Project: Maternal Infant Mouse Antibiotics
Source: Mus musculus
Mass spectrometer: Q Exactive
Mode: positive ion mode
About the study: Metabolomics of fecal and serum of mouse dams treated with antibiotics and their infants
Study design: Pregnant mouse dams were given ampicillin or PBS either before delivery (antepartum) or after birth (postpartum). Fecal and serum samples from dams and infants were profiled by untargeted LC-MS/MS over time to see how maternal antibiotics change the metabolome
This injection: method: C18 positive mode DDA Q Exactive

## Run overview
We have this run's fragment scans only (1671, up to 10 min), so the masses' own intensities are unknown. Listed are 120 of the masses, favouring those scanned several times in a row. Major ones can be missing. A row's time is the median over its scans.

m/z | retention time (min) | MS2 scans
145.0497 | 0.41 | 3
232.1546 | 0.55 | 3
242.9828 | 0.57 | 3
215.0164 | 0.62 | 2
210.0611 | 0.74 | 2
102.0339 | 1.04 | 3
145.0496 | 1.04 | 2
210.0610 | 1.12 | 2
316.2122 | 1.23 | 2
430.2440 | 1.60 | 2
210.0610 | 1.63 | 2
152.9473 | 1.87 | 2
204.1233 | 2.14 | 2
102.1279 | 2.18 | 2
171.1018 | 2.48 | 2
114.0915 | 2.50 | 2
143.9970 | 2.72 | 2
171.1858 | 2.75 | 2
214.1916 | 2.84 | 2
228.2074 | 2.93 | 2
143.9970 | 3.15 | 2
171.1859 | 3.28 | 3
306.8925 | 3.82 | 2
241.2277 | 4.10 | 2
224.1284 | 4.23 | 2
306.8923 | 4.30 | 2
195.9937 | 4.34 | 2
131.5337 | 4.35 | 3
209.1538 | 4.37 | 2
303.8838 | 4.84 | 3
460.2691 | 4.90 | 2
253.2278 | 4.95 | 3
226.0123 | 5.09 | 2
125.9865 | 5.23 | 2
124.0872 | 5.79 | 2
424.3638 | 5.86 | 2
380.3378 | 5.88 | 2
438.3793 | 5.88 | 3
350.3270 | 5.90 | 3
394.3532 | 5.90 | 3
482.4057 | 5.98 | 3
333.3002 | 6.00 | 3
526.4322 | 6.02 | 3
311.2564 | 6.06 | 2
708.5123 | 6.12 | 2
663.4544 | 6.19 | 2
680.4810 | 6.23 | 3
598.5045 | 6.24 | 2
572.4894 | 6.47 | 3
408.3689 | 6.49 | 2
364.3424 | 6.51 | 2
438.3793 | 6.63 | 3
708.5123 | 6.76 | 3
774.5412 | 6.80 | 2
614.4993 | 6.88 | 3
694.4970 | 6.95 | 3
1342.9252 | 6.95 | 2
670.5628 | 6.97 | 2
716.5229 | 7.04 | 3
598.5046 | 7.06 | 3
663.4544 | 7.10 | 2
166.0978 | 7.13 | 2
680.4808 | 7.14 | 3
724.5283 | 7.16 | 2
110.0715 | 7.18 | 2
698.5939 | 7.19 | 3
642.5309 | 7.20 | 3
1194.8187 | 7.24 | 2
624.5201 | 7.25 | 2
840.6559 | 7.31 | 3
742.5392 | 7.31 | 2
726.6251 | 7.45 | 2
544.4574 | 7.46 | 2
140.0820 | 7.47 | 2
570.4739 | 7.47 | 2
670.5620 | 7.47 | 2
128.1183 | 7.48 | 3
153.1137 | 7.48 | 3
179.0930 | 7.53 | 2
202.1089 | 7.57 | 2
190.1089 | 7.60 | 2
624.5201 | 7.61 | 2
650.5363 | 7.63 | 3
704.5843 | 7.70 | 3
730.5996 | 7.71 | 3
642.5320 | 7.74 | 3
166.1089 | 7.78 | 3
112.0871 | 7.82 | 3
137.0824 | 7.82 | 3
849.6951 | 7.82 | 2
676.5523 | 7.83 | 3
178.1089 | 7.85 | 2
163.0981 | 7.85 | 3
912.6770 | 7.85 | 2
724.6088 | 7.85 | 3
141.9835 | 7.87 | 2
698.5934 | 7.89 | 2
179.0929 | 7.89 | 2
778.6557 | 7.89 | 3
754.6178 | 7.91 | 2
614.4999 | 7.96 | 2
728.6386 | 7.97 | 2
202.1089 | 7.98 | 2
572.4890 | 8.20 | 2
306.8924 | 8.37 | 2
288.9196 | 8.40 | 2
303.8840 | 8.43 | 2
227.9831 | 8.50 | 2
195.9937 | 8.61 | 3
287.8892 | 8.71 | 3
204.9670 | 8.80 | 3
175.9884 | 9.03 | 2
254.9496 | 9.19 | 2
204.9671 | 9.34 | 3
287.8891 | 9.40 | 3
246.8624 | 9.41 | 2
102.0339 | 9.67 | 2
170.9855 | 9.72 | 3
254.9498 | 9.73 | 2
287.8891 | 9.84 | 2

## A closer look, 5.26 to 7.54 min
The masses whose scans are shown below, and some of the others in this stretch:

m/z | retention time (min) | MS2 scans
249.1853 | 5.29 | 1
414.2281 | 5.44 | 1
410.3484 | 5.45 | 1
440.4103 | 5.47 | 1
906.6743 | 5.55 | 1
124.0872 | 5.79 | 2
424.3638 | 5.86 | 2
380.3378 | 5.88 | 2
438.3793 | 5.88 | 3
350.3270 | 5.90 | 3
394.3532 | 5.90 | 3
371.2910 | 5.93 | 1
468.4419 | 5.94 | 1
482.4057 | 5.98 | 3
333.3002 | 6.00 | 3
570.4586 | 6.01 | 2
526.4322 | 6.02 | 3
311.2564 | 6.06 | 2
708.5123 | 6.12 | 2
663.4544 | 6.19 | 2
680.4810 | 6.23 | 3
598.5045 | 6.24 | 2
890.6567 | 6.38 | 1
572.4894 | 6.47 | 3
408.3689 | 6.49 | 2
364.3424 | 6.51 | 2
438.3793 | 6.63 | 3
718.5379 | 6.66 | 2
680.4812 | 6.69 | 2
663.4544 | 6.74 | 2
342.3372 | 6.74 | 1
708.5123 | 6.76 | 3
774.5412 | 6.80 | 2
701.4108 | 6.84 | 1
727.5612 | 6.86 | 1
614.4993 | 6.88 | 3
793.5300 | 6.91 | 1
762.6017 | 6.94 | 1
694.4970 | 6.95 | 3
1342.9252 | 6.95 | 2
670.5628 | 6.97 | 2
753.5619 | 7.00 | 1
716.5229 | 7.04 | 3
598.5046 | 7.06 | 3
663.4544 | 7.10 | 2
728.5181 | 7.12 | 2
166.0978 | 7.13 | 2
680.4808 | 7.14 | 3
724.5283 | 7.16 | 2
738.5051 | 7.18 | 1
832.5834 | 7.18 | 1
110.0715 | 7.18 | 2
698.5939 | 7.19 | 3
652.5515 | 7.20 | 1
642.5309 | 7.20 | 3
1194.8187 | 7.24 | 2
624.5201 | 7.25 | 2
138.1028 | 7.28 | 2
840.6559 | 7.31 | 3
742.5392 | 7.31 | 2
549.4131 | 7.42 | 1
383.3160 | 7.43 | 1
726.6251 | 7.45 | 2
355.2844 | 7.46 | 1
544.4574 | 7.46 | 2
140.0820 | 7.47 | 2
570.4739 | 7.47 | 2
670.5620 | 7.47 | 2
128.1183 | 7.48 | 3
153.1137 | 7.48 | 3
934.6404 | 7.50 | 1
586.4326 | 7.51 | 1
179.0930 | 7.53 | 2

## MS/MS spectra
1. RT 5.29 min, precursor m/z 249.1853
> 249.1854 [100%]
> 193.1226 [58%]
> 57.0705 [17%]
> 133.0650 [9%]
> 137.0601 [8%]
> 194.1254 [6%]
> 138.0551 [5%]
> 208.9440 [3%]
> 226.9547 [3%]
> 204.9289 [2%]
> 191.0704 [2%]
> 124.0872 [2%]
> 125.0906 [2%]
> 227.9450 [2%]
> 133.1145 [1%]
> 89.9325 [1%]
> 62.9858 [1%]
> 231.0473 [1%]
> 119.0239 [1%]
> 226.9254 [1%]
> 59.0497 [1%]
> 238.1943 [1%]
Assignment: [M+H]+ of C16H24O2, probably 3',5'-Bis(tert-butyl)-4'-hydroxyacetophenone, CC(=O)c1cc(C(C)(C)C)c(O)c(C(C)(C)C)c1. A better scan would help confirm this.
Chance of each structure for C16H24O2 [M+H]+:
3',5'-Bis(tert-butyl)-4'-hydroxyacetophenone, CC(=O)c1cc(C(C)(C)C)c(O)c(C(C)(C)C)c1 71%
1-(3,5-ditert-butyl-2-hydroxyphenyl)ethanone, CC(=O)c1cc(C(C)(C)C)cc(C(C)(C)C)c1O 3%
7-tert-butyl-2,2,8-trimethyl-3,4-dihydrochromen-6-ol, Cc1c2c(cc(O)c1C(C)(C)C)CCC(C)(C)O2 3%
other 23%
Fragment ions:
57.0705 = C4H9+ (piece *C(C)(C)C)
133.0650 = C9H9O+
137.0601 = C8H9O2+
193.1226 = C12H17O2+ (piece *c1cc(C(C)=O)cc(C(C)(C)C)c1O)
249.1854 = precursor

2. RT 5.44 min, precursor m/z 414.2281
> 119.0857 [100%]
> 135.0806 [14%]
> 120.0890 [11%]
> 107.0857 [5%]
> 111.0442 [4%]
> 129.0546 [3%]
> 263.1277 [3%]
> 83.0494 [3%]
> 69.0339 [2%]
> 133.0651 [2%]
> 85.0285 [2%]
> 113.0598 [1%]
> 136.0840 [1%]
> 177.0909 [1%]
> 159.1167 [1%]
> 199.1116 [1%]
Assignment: Composition C24H32NO5+; not identified further.
Fragment ions:
107.0857 = C8H11+
119.0857 = C9H11+
135.0806 = C9H11O+

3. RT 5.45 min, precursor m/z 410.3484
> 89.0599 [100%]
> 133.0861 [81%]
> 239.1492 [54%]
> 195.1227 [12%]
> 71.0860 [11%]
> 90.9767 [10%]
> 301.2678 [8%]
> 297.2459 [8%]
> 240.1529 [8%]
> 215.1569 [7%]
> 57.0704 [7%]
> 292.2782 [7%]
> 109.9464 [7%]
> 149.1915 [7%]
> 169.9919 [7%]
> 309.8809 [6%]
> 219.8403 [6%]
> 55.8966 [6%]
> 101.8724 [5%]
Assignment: C21H48NO6+; most likely C21H44O6 as [M+NH4]+. No structure assigned.
Chance of each structure for C21H44O6 [M+NH4]+:
2-[2-[2-[2-(2-undecoxyethoxy)ethoxy]ethoxy]ethoxy]ethanol, CCCCCCCCCCCOCCOCCOCCOCCOCCO 43%
CCCCCCCCCC(C)OCCOCCOCCOCCOCCO 19%
CCCCCCCCC(CC)OCCOCCOCCOCCOCCO 6%
other 32%
Fragment ions:
57.0704 = C4H9+
71.0860 = C5H11+
195.1227 = C8H19O5+
239.1492 = C10H23O6+

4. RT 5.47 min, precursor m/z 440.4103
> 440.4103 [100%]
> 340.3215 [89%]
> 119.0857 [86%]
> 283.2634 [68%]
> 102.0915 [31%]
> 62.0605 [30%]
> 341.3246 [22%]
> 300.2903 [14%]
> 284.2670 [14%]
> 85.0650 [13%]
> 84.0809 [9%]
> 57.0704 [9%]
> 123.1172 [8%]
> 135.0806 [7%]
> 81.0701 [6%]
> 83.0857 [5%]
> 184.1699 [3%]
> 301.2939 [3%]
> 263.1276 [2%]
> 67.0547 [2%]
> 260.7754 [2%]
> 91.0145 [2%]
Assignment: C27H54NO3+; most likely C27H53NO3 as [M+H]+. No structure assigned.
Fragment ions:
57.0704 = C4H9+
62.0605 = C2H8NO+
81.0701 = C6H9+
83.0857 = C6H11+
84.0809 = C5H10N+
85.0650 = C5H9O+
102.0915 = C5H12NO+
119.0857 = C9H11+
123.1172 = C9H15+
135.0806 = C9H11O+
283.2634 = C18H35O2+
300.2903 = C18H38NO2+
340.3215 = C21H42NO2+
440.4103 = precursor

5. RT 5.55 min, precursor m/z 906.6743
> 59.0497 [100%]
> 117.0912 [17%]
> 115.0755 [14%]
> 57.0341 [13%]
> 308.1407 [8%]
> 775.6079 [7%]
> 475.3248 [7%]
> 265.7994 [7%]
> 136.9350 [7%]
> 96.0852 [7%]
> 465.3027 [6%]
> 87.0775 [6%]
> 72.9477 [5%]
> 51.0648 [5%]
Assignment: [M+NH4]+ of C45H92O16, probably CC(O)COC(C)COC(C)COC(C)COC(C)COC(C)COC(C)COC(C)COC(C)COC(C)COC(C)COC(C)COC(C)COC(C)COC(C)CO. Likely class: Organooxygen compounds.
Chance of each structure for C45H92O16 [M+NH4]+:
CC(O)COC(C)COC(C)COC(C)COC(C)COC(C)COC(C)COC(C)COC(C)COC(C)COC(C)COC(C)COC(C)COC(C)COC(C)CO 74%
other 26%
Fragment ions:
57.0341 = C3H5O+
59.0497 = C3H7O+
115.0755 = C6H11O2+
117.0912 = C6H13O2+

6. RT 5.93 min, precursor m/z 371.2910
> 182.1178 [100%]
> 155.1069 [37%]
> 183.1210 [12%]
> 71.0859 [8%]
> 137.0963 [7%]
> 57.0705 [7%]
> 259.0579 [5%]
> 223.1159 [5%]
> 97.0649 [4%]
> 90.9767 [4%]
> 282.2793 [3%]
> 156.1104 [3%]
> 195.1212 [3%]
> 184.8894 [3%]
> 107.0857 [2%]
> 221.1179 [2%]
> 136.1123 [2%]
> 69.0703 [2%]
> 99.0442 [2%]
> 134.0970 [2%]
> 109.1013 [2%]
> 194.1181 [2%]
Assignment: Best ion formula, uncertain: C20H39N2O4+.
Fragment ions:
57.0705 = C4H9+
71.0859 = C5H11+
97.0649 = C6H9O+
137.0963 = C9H13O+
155.1069 = C9H15O2+
182.1178 = C10H16NO2+

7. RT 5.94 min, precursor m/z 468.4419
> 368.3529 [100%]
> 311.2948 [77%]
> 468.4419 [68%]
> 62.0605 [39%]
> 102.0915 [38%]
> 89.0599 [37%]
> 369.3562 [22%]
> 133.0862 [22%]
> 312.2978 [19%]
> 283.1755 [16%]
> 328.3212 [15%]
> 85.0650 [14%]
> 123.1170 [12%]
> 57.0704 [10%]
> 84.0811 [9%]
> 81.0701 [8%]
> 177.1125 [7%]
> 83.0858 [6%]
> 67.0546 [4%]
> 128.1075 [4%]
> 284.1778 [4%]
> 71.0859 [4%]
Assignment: C29H58NO3+; most likely C29H57NO3 as [M+H]+. No structure assigned.
Chance of each structure for C29H57NO3 [M+H]+:
CCCCCCCCCCCCCCCCCC(=O)OCCN1C(C)(C)CC(O)CC1(C)C 49%
other 51%
Fragment ions:
57.0704 = C4H9+
62.0605 = C2H8NO+
67.0546 = C5H7+
81.0701 = C6H9+
83.0858 = C6H11+
84.0811 = C5H10N+
85.0650 = C5H9O+
102.0915 = C5H12NO+
123.1170 = C9H15+
311.2948 = C20H39O2+
328.3212 = C20H42NO2+
368.3529 = C23H46NO2+
468.4419 = precursor

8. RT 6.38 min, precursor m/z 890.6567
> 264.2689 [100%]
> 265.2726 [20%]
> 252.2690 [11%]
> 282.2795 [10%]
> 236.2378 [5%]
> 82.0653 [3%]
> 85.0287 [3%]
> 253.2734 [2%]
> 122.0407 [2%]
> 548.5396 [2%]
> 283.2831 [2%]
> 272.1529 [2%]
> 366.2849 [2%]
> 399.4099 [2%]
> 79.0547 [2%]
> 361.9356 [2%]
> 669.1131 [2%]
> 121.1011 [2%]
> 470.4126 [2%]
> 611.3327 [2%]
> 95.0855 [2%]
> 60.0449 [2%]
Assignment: C48H92NO13+; most likely C48H91NO13 as [M+H]+. No structure assigned. Likely class: Sphingolipids.
Fragment ions:
236.2378 = C16H30N+
252.2690 = C17H34N+
264.2689 = C18H34N+
282.2795 = C18H36NO+

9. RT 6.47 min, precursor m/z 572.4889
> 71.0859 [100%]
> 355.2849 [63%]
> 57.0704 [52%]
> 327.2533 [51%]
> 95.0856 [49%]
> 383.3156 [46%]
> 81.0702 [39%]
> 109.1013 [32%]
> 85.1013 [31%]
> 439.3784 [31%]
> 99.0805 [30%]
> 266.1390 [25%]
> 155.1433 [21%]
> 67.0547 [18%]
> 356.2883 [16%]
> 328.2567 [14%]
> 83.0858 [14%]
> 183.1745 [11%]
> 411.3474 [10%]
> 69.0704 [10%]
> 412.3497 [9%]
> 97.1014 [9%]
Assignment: Composition C33H66NO6+; not identified further.
Fragment ions:
57.0704 = C4H9+
67.0547 = C5H7+
69.0704 = C5H9+
71.0859 = C5H11+
81.0702 = C6H9+
83.0858 = C6H11+
85.1013 = C6H13+
95.0856 = C7H11+
97.1014 = C7H13+
99.0805 = C6H11O+
109.1013 = C8H13+
155.1433 = C10H19O+
183.1745 = C12H23O+
327.2533 = C19H35O4+
355.2849 = C21H39O4+
383.3156 = C23H43O4+
411.3474 = C25H47O4+
439.3784 = C27H51O4+

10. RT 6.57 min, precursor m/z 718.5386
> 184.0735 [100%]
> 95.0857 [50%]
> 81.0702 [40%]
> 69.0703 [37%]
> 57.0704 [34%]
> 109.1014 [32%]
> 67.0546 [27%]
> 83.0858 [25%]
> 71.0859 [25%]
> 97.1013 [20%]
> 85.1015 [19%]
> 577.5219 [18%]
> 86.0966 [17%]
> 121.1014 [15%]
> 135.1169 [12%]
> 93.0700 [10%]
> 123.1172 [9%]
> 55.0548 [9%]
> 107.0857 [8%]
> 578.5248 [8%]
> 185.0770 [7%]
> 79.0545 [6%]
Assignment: Composition C39H77NO8P+; not identified further. Likely class: Glycerophospholipids.
Fragment ions:
55.0548 = C4H7+
57.0704 = C4H9+
67.0546 = C5H7+
69.0703 = C5H9+
71.0859 = C5H11+
79.0545 = C6H7+
81.0702 = C6H9+
83.0858 = C6H11+
85.1015 = C6H13+
86.0966 = C5H12N+
93.0700 = C7H9+
95.0857 = C7H11+
97.1013 = C7H13+
107.0857 = C8H11+
109.1014 = C8H13+
121.1014 = C9H13+
123.1172 = C9H15+
135.1169 = C10H15+
184.0735 = C5H15NO4P+

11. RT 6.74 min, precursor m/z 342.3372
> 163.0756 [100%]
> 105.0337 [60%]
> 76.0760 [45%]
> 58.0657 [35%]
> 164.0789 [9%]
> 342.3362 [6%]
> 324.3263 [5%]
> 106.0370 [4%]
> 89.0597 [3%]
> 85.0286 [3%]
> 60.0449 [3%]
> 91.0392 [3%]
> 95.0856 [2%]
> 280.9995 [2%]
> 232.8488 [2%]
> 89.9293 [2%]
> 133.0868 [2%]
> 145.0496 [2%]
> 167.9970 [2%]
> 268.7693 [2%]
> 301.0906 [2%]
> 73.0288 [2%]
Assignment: C21H44NO2+; most likely C21H43NO2 as [M+H]+. No structure assigned.

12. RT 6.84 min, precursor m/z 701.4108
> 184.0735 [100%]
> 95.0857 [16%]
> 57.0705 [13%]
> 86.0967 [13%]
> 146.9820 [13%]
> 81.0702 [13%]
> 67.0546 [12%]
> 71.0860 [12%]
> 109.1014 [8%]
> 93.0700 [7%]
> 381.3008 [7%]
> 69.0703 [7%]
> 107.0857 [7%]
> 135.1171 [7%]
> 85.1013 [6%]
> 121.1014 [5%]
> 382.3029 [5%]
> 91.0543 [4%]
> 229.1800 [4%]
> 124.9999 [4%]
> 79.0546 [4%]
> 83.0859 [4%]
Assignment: Small ions: 135.1171 C10H15+, 121.1014 C9H13+, 109.1014 C8H13+, 107.0857 C8H11+, 95.0857 C7H11+, 93.0700 C7H9+, 86.0967 C5H12N+, 85.1013 C6H13+, 81.0702 C6H9+, 71.0860 C5H11+, 69.0703 C5H9+, 67.0546 C5H7+, 57.0705 C4H9+.

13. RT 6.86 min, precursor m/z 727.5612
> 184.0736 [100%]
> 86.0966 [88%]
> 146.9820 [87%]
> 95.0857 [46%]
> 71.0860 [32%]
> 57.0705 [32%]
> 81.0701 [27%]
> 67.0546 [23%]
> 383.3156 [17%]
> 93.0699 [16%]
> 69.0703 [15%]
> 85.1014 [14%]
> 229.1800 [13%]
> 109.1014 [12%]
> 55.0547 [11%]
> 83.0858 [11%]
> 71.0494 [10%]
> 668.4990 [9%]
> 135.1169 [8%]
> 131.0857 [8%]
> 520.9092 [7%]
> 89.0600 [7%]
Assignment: Small ions: 135.1169 C10H15+, 131.0857 C10H11+, 109.1014 C8H13+, 95.0857 C7H11+, 93.0699 C7H9+, 89.0600 C4H9O2+, 86.0966 C5H12N+, 85.1014 C6H13+, 83.0858 C6H11+, 81.0701 C6H9+, 71.0860 C5H11+, 71.0494 C4H7O+, 69.0703 C5H9+, 67.0546 C5H7+, 57.0705 C4H9+, 55.0547 C4H7+.

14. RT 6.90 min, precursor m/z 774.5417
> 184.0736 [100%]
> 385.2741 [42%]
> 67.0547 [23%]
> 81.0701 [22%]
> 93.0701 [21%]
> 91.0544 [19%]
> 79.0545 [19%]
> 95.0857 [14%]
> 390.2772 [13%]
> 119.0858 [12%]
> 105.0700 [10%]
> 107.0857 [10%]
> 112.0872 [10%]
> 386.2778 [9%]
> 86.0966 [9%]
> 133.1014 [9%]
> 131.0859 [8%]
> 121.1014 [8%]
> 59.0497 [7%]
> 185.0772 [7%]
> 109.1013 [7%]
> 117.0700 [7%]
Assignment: Composition C45H77NO7P+; not identified further. Likely class: Glycerophospholipids.
Fragment ions:
59.0497 = C3H7O+
67.0547 = C5H7+
79.0545 = C6H7+
81.0701 = C6H9+
86.0966 = C5H12N+
91.0544 = C7H7+
93.0701 = C7H9+
95.0857 = C7H11+
105.0700 = C8H9+
107.0857 = C8H11+
109.1013 = C8H13+
117.0700 = C9H9+
119.0858 = C9H11+
121.1014 = C9H13+
131.0859 = C10H11+
133.1014 = C10H13+
184.0736 = C5H15NO4P+
385.2741 = C25H37O3+
390.2772 = C20H41NO4P+

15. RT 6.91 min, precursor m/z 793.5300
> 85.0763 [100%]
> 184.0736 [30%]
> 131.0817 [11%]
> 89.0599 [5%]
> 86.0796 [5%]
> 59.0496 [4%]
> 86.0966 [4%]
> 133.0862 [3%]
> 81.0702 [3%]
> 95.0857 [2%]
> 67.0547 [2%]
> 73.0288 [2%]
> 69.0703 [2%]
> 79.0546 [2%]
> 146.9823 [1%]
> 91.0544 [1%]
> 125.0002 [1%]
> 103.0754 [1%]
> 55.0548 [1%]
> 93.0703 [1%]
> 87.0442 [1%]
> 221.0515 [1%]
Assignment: Small ions: 131.0817 C5H11N2O2+, 85.0763 C4H9N2+.

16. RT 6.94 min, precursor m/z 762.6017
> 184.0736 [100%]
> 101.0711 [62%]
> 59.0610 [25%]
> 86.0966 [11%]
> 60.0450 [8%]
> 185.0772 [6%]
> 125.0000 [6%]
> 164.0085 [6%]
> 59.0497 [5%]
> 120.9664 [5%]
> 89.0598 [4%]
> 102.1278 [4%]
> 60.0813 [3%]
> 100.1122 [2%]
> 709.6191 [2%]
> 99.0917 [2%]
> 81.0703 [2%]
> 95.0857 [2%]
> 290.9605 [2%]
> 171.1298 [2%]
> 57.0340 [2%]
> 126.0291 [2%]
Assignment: Level 3: PC 34:0 | C42H84NO8P | [M+H]+.
Fragment ions:
59.0497 = C3H7O+
60.0450 = C2H6NO+
86.0966 = C5H12N+
125.0000 = C2H6O4P+
184.0736 = C5H15NO4P+

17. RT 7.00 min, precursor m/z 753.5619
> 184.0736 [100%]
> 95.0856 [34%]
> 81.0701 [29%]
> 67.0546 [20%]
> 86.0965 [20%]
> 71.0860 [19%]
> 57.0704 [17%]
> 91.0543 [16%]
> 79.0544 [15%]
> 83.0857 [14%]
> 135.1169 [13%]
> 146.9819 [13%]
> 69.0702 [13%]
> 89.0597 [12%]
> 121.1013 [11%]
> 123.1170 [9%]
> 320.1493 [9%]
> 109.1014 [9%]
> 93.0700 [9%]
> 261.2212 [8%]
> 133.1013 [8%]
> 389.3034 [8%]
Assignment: Small ions: 135.1169 C10H15+, 133.1013 C10H13+, 123.1170 C9H15+, 121.1013 C9H13+, 109.1014 C8H13+, 95.0856 C7H11+, 93.0700 C7H9+, 91.0543 C7H7+, 89.0597 C4H9O2+, 86.0965 C5H12N+, 83.0857 C6H11+, 81.0701 C6H9+, 79.0544 C6H7+, 71.0860 C5H11+, 69.0702 C5H9+, 67.0546 C5H7+, 57.0704 C4H9+.

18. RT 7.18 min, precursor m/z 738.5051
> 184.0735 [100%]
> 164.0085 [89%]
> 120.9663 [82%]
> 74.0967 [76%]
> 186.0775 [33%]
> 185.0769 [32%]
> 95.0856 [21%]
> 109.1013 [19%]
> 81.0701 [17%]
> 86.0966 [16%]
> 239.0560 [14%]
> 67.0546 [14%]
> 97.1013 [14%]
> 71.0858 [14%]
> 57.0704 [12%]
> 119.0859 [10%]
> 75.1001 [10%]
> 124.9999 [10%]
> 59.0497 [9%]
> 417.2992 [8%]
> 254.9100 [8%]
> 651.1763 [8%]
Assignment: Best ion formula, uncertain: C39H74NNaO8P+. Likely class: Glycerophospholipids.
Fragment ions:
57.0704 = C4H9+
59.0497 = C3H7O+
67.0546 = C5H7+
71.0858 = C5H11+
74.0967 = C4H12N+
81.0701 = C6H9+
86.0966 = C5H12N+
95.0856 = C7H11+
97.1013 = C7H13+
109.1013 = C8H13+
119.0859 = C9H11+
164.0085 = C2H8NNaO4P+

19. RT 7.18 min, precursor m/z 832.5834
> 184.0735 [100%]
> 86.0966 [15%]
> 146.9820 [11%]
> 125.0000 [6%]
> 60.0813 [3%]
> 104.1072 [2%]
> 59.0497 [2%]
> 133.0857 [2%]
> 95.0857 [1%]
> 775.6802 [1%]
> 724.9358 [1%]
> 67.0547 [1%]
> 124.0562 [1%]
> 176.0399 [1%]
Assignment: C48H83NO8P+; most likely C48H82NO8P as [M+H]+. No structure assigned. Likely class: Glycerophospholipids.
Fragment ions:
86.0966 = C5H12N+
125.0000 = C2H6O4P+
184.0735 = C5H15NO4P+

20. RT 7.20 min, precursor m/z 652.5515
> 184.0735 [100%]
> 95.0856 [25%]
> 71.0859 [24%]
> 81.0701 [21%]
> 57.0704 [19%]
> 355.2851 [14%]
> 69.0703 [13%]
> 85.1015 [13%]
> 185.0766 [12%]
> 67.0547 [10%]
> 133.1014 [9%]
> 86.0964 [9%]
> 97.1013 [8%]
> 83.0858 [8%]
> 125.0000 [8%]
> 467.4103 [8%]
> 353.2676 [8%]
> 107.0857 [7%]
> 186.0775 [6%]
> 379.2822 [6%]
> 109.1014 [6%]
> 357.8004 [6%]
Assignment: Small ions: 133.1014 C10H13+, 109.1014 C8H13+, 107.0857 C8H11+, 97.1013 C7H13+, 95.0856 C7H11+, 86.0964 C5H12N+, 85.1015 C6H13+, 83.0858 C6H11+, 81.0701 C6H9+, 71.0859 C5H11+, 69.0703 C5H9+, 67.0547 C5H7+, 57.0704 C4H9+.

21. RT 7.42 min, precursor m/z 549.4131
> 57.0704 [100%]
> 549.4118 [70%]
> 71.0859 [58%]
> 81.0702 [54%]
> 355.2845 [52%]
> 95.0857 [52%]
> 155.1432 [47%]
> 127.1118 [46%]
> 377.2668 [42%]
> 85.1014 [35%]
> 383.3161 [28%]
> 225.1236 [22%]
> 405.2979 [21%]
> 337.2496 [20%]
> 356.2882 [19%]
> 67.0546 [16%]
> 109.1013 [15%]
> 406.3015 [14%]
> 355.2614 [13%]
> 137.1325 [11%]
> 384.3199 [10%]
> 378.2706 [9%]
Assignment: C31H58NaO6+; most likely C31H58O6 as [M+Na]+. No structure assigned.
Fragment ions:
57.0704 = C4H9+
67.0546 = C5H7+
71.0859 = C5H11+
81.0702 = C6H9+
85.1014 = C6H13+
95.0857 = C7H11+
109.1013 = C8H13+
127.1118 = C8H15O+
137.1325 = C10H17+
155.1432 = C10H19O+
355.2845 = C21H39O4+
377.2668 = C21H38NaO4+
383.3161 = C23H43O4+
405.2979 = C23H42NaO4+
549.4118 = precursor

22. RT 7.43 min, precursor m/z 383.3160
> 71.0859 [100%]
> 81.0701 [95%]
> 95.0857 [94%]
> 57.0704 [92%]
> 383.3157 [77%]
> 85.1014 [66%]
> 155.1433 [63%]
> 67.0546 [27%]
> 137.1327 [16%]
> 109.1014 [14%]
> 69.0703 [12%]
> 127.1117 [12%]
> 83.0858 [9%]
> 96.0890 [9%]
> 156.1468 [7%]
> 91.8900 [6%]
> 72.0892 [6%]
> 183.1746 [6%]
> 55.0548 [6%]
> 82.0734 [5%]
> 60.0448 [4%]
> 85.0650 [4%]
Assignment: Composition C23H43O4+; not identified further. Likely class: Glycerolipids. Possibly formed in the source.
Fragment ions:
55.0548 = C4H7+
57.0704 = C4H9+
67.0546 = C5H7+
69.0703 = C5H9+
71.0859 = C5H11+
81.0701 = C6H9+
83.0858 = C6H11+
85.0650 = C5H9O+
85.1014 = C6H13+
95.0857 = C7H11+
109.1014 = C8H13+
127.1117 = C8H15O+
137.1327 = C10H17+
155.1433 = C10H19O+
183.1746 = C12H23O+
383.3157 = precursor

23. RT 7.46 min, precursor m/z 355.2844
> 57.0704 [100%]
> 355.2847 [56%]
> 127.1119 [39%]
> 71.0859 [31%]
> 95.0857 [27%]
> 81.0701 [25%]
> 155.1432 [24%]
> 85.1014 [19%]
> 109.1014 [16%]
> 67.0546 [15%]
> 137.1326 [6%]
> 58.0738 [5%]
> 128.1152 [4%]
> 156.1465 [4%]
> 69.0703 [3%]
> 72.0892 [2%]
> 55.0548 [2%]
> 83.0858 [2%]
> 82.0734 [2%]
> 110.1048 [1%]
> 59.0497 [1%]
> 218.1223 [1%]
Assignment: Composition C21H39O4+; not identified further.
Fragment ions:
57.0704 = C4H9+
67.0546 = C5H7+
71.0859 = C5H11+
81.0701 = C6H9+
85.1014 = C6H13+
95.0857 = C7H11+
109.1014 = C8H13+
127.1119 = C8H15O+
137.1326 = C10H17+
155.1432 = C10H19O+
355.2847 = precursor

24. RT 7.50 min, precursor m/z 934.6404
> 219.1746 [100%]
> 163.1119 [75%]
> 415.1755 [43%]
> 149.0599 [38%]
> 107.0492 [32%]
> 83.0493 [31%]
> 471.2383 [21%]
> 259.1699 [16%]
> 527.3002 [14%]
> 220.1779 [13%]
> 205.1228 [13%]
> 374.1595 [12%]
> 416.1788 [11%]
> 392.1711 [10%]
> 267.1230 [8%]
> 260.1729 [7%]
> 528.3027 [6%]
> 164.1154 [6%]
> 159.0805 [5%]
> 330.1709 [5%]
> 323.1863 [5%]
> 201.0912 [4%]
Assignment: [M+NH4]+ of C56H84O10; best candidate, uncertain: CC(C)(C)c1cc(CCC(=O)OCC(CO)(COC(=O)CCc2cc(C(C)(C)C)c(O)c(C(C)(C)C)c2)COC(=O)CCc2cc(C(C)(C)C)c(O)c(C(C)(C)C)c2)cc(C(C)(C)C)c1O. Likely class: Benzene and substituted derivatives.
Chance of each structure for C56H84O10 [M+NH4]+:
CC(C)(C)c1cc(CCC(=O)OCC(CO)(COC(=O)CCc2cc(C(C)(C)C)c(O)c(C(C)(C)C)c2)COC(=O)CCc2cc(C(C)(C)C)c(O)c(C(C)(C)C)c2)cc(C(C)(C)C)c1O 67%
other 33%
Fragment ions:
83.0493 = C5H7O+
107.0492 = C7H7O+
149.0599 = C9H9O2+
159.0805 = C11H11O+
163.1119 = C11H15O+
201.0912 = C13H13O2+
205.1228 = C13H17O2+
219.1746 = C15H23O+
259.1699 = C17H23O2+
267.1230 = C14H19O5+
323.1863 = C18H27O5+
330.1709 = C19H24NO4+
374.1595 = C20H24NO6+
392.1711 = C20H26NO7+
415.1755 = C23H27O7+
471.2383 = C27H35O7+
527.3002 = C31H43O7+

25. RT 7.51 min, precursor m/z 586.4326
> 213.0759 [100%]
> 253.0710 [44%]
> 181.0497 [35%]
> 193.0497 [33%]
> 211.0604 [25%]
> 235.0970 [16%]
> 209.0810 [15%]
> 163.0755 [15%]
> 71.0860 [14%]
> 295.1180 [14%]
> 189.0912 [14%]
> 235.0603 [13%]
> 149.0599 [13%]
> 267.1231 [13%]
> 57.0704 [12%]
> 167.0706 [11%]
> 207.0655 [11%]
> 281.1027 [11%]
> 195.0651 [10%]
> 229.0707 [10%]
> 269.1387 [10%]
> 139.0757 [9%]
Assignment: Small ions: 167.0706 C9H11O3+, 139.0757 C8H11O2+, 71.0860 C5H11+, 57.0704 C4H9+.

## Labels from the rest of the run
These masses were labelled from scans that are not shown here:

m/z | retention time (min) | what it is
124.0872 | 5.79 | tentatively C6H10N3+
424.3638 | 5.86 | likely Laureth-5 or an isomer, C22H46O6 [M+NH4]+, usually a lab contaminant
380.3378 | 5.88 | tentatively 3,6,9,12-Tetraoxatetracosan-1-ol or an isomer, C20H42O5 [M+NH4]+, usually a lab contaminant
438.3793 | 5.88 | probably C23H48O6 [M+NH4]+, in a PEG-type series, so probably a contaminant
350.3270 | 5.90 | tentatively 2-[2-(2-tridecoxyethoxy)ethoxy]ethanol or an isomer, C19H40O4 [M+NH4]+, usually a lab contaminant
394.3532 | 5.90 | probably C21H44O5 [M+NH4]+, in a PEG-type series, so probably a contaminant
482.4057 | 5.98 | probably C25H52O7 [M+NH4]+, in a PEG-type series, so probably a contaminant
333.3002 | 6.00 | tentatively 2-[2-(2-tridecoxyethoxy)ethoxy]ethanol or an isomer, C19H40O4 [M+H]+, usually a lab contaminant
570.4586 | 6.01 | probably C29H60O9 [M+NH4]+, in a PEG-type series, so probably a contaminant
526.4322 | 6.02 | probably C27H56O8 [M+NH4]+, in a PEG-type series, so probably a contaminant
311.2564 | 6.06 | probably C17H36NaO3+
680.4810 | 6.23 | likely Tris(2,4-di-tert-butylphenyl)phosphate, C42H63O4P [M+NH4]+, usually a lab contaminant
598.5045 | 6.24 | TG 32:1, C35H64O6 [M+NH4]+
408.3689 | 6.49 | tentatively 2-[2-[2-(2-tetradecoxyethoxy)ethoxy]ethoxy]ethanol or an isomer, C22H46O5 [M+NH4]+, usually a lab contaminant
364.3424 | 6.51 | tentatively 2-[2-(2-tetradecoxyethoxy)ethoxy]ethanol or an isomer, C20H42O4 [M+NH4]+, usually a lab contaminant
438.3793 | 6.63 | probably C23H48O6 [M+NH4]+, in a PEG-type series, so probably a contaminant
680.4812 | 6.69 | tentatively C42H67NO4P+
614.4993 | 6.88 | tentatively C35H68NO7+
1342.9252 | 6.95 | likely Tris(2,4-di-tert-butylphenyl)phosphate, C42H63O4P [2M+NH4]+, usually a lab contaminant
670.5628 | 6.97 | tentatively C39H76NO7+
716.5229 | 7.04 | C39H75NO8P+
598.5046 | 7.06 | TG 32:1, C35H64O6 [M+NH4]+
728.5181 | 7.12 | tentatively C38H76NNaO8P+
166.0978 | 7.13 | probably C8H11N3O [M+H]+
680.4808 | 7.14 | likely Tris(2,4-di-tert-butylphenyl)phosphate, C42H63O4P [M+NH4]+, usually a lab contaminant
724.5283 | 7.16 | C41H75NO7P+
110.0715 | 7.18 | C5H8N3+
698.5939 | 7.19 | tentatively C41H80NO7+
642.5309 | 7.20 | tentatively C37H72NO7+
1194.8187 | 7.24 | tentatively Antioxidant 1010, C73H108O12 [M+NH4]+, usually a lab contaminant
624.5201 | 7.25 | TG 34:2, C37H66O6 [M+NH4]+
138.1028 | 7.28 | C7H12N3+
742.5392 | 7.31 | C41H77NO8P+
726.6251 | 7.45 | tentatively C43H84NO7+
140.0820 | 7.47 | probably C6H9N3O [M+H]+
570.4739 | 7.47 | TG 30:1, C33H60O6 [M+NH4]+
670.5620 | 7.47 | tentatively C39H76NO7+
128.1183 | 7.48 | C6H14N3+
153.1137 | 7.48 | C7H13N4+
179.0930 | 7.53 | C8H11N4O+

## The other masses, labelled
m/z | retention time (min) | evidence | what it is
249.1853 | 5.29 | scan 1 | likely 3',5'-Bis(tert-butyl)-4'-hydroxyacetophenone, C16H24O2 [M+H]+, usually a lab contaminant
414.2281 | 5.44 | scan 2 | C24H32NO5+
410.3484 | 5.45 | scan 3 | probably C21H44O6 [M+NH4]+
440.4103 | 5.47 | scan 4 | probably C27H53NO3 [M+H]+
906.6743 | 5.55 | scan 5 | likely CC(O)COC(C)COC(C)COC(C)COC(C)COC(C)COC(C)COC(C)COC(C)COC(C)COC(C)COC(C)COC(C)COC(C)COC(C)CO, C45H92O16 [M+NH4]+, usually a lab contaminant
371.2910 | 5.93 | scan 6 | tentatively C20H39N2O4+
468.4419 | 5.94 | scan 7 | probably C29H57NO3 [M+H]+
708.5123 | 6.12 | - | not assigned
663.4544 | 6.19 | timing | probably [M+H]+ of the molecule that gives 680.4810 (likely Tris(2,4-di-tert-butylphenyl)phosphate), usually a lab contaminant
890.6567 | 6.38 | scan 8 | probably C48H91NO13 [M+H]+
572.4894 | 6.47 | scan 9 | C33H66NO6+
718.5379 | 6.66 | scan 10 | C39H77NO8P+
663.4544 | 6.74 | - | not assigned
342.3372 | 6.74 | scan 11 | probably C21H43NO2 [M+H]+
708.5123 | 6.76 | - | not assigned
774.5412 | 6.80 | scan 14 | C45H77NO7P+
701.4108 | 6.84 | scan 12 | not assigned
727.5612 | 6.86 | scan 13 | not assigned
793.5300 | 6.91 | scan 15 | not assigned
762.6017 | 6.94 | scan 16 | PC 34:0, C42H84NO8P [M+H]+
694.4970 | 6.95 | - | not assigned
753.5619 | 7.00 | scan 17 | not assigned
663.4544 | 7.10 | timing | probably [M+H]+ of the molecule that gives 680.4808 (likely Tris(2,4-di-tert-butylphenyl)phosphate), usually a lab contaminant
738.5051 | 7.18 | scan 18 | tentatively C39H74NNaO8P+
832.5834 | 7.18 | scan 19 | probably C48H82NO8P [M+H]+
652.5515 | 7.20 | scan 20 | not assigned
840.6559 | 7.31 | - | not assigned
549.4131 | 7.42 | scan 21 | probably C31H58O6 [M+Na]+
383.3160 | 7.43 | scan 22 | C23H43O4+
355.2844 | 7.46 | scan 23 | C21H39O4+
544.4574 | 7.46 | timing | probably [M+NH4]+ of the molecule that gives 549.4131 (C31H58O6)
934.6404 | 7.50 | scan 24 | tentatively CC(C)(C)c1cc(CCC(=O)OCC(CO)(COC(=O)CCc2cc(C(C)(C)C)c(O)c(C(C)(C)C)c2)COC(=O)CCc2cc(C(C)(C)C)c(O)c(C(C)(C)C)c2)cc(C(C)(C)C)c1O, C56H84O10 [M+NH4]+, usually a lab contaminant
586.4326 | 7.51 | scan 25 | not assigned

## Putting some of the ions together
- At 6.23 min, 2 masses probably come from one molecule, likely Tris(2,4-di-tert-butylphenyl)phosphate (C42H63O4P), usually a lab contaminant: 680.4810 [M+NH4]+ and 663.4544 [M+H]+.
- At 7.14 min, 2 masses probably come from one molecule, likely Tris(2,4-di-tert-butylphenyl)phosphate (C42H63O4P), usually a lab contaminant: 680.4808 [M+NH4]+ and 663.4544 [M+H]+.
- At 7.42 min, 2 masses probably come from one molecule, C31H58O6: 549.4131 [M+Na]+ and 544.4574 [M+NH4]+.